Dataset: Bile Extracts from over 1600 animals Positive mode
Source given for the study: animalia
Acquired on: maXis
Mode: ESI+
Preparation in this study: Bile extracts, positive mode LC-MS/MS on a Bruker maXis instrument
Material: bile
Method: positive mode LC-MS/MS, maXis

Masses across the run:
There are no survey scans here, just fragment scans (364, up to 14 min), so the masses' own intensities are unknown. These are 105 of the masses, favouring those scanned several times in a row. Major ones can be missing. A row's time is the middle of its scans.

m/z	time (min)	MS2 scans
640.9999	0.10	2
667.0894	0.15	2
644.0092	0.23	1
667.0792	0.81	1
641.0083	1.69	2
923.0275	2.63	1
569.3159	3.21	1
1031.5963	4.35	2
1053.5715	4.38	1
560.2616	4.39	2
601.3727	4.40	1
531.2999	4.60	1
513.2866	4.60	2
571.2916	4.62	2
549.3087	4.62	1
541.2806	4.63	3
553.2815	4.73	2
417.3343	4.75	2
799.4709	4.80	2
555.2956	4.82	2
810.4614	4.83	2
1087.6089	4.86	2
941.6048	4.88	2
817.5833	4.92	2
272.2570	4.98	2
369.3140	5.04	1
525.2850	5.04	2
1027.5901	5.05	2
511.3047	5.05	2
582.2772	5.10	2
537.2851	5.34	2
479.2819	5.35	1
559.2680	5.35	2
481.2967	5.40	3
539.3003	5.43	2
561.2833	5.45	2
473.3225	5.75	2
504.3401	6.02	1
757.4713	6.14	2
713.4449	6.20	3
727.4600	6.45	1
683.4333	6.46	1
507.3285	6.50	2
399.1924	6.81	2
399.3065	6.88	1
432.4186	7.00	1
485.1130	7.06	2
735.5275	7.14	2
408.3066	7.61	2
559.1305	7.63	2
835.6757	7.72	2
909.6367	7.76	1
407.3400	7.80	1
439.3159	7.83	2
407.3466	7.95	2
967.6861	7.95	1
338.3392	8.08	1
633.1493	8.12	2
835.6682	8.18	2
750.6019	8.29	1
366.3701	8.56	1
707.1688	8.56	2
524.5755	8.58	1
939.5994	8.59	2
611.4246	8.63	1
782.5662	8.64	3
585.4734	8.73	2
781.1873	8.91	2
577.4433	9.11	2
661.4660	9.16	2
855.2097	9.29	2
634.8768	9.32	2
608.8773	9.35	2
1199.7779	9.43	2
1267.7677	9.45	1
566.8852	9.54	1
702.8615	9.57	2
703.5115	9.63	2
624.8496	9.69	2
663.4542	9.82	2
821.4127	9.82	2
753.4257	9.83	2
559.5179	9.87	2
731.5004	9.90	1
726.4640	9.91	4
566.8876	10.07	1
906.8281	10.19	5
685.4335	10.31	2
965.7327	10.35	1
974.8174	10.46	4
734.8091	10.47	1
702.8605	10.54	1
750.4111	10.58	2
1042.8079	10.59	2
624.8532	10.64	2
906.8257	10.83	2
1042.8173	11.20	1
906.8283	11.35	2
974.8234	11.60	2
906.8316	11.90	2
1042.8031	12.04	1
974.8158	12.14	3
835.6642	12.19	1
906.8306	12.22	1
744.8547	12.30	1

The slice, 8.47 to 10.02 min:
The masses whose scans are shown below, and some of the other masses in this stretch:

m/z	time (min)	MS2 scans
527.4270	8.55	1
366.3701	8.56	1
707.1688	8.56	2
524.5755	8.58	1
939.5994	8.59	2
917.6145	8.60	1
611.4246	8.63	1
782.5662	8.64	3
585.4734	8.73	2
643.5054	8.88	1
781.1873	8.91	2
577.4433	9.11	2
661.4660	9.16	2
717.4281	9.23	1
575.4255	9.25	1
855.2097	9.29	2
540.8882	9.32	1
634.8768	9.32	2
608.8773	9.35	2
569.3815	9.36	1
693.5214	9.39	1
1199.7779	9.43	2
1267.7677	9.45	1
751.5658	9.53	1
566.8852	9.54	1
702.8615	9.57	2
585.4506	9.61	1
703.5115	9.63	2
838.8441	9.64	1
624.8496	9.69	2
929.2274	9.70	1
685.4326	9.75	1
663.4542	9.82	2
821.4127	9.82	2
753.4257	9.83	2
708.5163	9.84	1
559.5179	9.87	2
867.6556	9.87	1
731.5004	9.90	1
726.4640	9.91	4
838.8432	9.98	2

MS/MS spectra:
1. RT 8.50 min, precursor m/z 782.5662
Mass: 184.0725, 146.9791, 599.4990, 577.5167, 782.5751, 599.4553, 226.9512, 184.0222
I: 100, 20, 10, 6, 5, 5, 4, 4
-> The ion is C42H82NNaO8P+.

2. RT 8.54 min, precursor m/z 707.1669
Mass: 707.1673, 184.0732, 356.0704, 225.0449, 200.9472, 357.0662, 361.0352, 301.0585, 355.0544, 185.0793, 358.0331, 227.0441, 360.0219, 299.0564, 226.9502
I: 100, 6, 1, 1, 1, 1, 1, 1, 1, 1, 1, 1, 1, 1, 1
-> Likely siloxane background ion. A better scan would help confirm this.

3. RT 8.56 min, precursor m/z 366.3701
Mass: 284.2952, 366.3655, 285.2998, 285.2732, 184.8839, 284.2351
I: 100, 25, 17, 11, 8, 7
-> Ion C24H48NO+, likely [M+H]+ of C24H47NO; structure open.
Assigned peaks: m/z 284.2952 C18H38NO+ loss of C6H10
Ranked candidates for C24H47NO [M+H]+: 0.46 N-cyclohexyloctadecanamide, CCCCCCCCCCCCCCCCCC(=O)NC1CCCCC1; 0.54 other

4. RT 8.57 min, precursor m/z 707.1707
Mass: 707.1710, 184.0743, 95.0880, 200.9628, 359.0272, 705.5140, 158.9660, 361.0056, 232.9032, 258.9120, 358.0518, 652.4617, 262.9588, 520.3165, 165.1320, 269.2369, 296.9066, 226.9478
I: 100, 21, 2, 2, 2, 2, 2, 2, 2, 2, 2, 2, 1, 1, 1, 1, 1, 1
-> Likely siloxane background ion. A better scan would help confirm this.

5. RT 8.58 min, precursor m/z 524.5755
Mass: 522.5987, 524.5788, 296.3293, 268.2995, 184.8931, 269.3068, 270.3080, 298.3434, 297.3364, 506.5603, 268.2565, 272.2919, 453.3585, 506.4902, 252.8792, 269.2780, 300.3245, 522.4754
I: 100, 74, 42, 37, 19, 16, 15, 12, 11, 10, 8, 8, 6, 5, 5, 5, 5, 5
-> Ion C35H74NO+, likely [M+H]+ of C35H73NO; structure open.

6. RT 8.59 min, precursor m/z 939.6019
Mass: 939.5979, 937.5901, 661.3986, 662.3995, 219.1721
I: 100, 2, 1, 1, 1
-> Best ion formula, uncertain: C51H88O13P+. A better scan would help confirm this.
Assigned peaks: m/z 939.5979 C51H88O13P+ precursor; m/z 661.3986 C37H57O10+; m/z 219.1721 C15H23O+

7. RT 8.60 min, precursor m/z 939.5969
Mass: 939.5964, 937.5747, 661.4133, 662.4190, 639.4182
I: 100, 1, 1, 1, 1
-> Best ion formula, uncertain: C51H88O13P+. A better scan would help confirm this.

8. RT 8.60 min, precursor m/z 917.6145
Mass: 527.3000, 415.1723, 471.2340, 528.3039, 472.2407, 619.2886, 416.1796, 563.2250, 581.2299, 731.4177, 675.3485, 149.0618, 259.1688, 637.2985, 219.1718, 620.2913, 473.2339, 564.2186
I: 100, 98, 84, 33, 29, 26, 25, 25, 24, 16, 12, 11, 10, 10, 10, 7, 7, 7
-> [M+H]+ of C56H84O10; best candidate, uncertain: CC(C)(C)c1cc(CCC(=O)OCC(CO)(COC(=O)CCc2cc(C(C)(C)C)c(O)c(C(C)(C)C)c2)COC(=O)CCc2cc(C(C)(C)C)c(O)c(C(C)(C)C)c2)cc(C(C)(C)C)c1O. A better scan would help confirm this.
Assigned peaks: m/z 731.4177 C44H59O9+; m/z 675.3485 C40H51O9+; m/z 637.2985 C36H45O10+; m/z 619.2886 C36H43O9+; m/z 563.2250 C32H35O9+; m/z 527.3000 C31H43O7+; m/z 259.1688 C17H23O2+
Ranked candidates for C56H84O10 [M+H]+: 0.68 CC(C)(C)c1cc(CCC(=O)OCC(CO)(COC(=O)CCc2cc(C(C)(C)C)c(O)c(C(C)(C)C)c2)COC(=O)CCc2cc(C(C)(C)C)c(O)c(C(C)(C)C)c2)cc(C(C)(C)C)c1O; 0.32 other

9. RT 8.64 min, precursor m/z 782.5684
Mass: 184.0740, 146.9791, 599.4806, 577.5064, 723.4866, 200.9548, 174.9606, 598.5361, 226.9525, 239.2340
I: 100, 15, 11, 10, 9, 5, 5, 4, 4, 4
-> Likely the lipid PC 36:4 (C44H80NO8P, [M+H]+).

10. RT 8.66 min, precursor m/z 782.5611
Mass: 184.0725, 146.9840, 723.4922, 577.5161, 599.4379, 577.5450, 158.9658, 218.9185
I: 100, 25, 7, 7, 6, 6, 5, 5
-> The ion is C42H82NNaO8P+. Class: Glycerophospholipids. A better scan would help confirm this.
Assigned peaks: m/z 723.4922 C39H73NaO8P+ loss of C3H9N; m/z 146.9840 C4H4O4P+

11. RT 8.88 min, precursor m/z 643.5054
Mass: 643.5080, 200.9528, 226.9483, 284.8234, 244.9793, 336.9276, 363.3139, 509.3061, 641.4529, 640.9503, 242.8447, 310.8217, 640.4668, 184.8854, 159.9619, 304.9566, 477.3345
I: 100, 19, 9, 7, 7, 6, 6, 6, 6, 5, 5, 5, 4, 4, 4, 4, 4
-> The ion is C36H69N2O7+. What was isolated is the M+2 isotope of that ion.

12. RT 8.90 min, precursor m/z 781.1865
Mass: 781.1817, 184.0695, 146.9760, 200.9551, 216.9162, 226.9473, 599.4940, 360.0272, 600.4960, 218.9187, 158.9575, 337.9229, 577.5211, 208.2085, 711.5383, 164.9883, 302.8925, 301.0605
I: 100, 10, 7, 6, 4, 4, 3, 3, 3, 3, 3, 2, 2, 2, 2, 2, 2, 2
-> Likely siloxane background ion. A better scan would help confirm this.

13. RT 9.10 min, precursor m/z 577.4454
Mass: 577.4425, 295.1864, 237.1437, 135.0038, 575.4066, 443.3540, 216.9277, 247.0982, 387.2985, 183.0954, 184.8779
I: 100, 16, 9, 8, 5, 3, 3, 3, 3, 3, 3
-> Best ion formula, uncertain: C35H61O6+. A better scan would help confirm this.

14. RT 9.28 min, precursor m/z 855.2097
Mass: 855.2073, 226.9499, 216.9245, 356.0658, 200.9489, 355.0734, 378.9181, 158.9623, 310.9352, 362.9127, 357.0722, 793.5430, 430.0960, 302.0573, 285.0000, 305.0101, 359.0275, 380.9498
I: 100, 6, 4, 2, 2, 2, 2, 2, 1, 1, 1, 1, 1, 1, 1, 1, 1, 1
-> Best ion formula, uncertain: C42H40NaO18+. A better scan would help confirm this.

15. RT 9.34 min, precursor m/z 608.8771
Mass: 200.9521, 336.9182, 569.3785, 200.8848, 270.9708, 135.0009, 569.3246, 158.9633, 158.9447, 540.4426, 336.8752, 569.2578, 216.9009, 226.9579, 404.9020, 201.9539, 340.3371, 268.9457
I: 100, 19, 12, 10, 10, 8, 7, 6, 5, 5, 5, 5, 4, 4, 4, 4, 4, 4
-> Likely inorganic or metal-containing ion. A better scan would help confirm this.

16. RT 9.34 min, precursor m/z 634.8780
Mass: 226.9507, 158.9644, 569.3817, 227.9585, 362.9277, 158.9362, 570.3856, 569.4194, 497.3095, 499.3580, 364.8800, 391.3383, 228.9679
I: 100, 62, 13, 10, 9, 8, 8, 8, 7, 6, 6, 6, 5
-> Likely salt cluster ion. A better scan would help confirm this.

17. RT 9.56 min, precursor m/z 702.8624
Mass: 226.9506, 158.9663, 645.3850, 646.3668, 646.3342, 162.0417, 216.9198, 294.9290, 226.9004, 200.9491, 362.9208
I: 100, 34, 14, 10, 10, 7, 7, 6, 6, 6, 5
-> Likely salt cluster ion. A better scan would help confirm this.

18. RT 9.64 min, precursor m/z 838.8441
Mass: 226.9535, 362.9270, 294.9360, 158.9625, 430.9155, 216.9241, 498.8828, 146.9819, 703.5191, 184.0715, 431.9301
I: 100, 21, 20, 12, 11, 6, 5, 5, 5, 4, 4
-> Likely salt cluster ion.

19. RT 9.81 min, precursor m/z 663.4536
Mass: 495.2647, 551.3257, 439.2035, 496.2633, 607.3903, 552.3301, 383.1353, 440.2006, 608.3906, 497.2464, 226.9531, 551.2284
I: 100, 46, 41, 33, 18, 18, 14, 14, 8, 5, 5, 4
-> Putatively Tris(2,4-di-tert-butylphenyl)phosphate (C42H63O4P, [M+H]+): CC(C)(C)c1ccc(OP(=O)(Oc2ccc(C(C)(C)C)cc2C(C)(C)C)Oc2ccc(C(C)(C)C)cc2C(C)(C)C)c(C(C)(C)C)c1.
Assigned peaks: m/z 607.3903 C38H56O4P+ loss of C4H8; m/z 551.3257 C34H48O4P+; m/z 495.2647 C30H40O4P+; m/z 439.2035 C26H32O4P+

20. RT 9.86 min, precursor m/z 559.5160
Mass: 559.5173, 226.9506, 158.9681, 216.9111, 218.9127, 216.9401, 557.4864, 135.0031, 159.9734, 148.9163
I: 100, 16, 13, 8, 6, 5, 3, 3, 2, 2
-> Likely inorganic or metal-containing ion.

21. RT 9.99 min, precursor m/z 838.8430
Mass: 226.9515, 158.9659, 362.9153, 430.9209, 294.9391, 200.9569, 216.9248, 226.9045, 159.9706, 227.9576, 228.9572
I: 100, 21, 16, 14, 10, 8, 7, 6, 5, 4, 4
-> Likely salt cluster ion. A better scan would help confirm this.

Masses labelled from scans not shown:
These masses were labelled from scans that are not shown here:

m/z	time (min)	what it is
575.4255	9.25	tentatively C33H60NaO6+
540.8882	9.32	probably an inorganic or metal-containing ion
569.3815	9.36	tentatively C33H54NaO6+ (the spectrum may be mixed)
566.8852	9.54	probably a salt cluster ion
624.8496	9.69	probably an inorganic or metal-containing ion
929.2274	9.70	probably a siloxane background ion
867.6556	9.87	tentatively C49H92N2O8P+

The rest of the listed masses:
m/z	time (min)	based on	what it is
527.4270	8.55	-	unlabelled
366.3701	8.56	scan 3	probably C24H47NO [M+H]+
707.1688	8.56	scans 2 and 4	probably a siloxane background ion
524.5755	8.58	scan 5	probably C35H73NO [M+H]+
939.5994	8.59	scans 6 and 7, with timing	tentatively C51H88O13P+, though it may just be [M+Na]+ of the molecule that gives 917.6145 (C56H84O10), usually a lab contaminant
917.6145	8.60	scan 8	tentatively CC(C)(C)c1cc(CCC(=O)OCC(CO)(COC(=O)CCc2cc(C(C)(C)C)c(O)c(C(C)(C)C)c2)COC(=O)CCc2cc(C(C)(C)C)c(O)c(C(C)(C)C)c2)cc(C(C)(C)C)c1O, C56H84O10 [M+H]+, usually a lab contaminant
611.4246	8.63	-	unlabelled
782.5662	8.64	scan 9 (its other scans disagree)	likely PC 36:4, C44H80NO8P [M+H]+
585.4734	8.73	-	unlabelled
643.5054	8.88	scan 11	perhaps an isotope peak of C36H69N2O7+
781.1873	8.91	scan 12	probably a siloxane background ion
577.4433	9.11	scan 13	tentatively C35H61O6+
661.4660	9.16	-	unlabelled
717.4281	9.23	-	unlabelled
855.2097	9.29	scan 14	tentatively C42H40NaO18+
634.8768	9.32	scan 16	probably a salt cluster ion
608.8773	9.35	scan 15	probably an inorganic or metal-containing ion
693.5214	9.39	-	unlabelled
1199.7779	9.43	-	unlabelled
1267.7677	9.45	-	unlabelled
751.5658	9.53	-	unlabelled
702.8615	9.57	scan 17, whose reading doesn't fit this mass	unlabelled
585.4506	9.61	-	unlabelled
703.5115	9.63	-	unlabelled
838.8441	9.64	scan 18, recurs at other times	probably a salt cluster ion (perhaps background, or a peak's tail)
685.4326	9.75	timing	probably [M+Na]+ of the molecule that gives 663.4542 (putatively Tris(2,4-di-tert-butylphenyl)phosphate), usually a lab contaminant
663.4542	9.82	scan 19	putatively Tris(2,4-di-tert-butylphenyl)phosphate, C42H63O4P [M+H]+, usually a lab contaminant
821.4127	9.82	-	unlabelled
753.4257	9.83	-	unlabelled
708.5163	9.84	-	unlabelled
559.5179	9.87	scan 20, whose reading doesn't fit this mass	unlabelled
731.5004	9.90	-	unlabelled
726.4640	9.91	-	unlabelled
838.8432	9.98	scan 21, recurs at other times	probably a salt cluster ion (perhaps background, or a peak's tail)

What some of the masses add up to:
- At 9.82 min, 2 masses probably come from one molecule, putatively Tris(2,4-di-tert-butylphenyl)phosphate (C42H63O4P), usually a lab contaminant: 663.4542 [M+H]+ and 685.4326 [M+Na]+.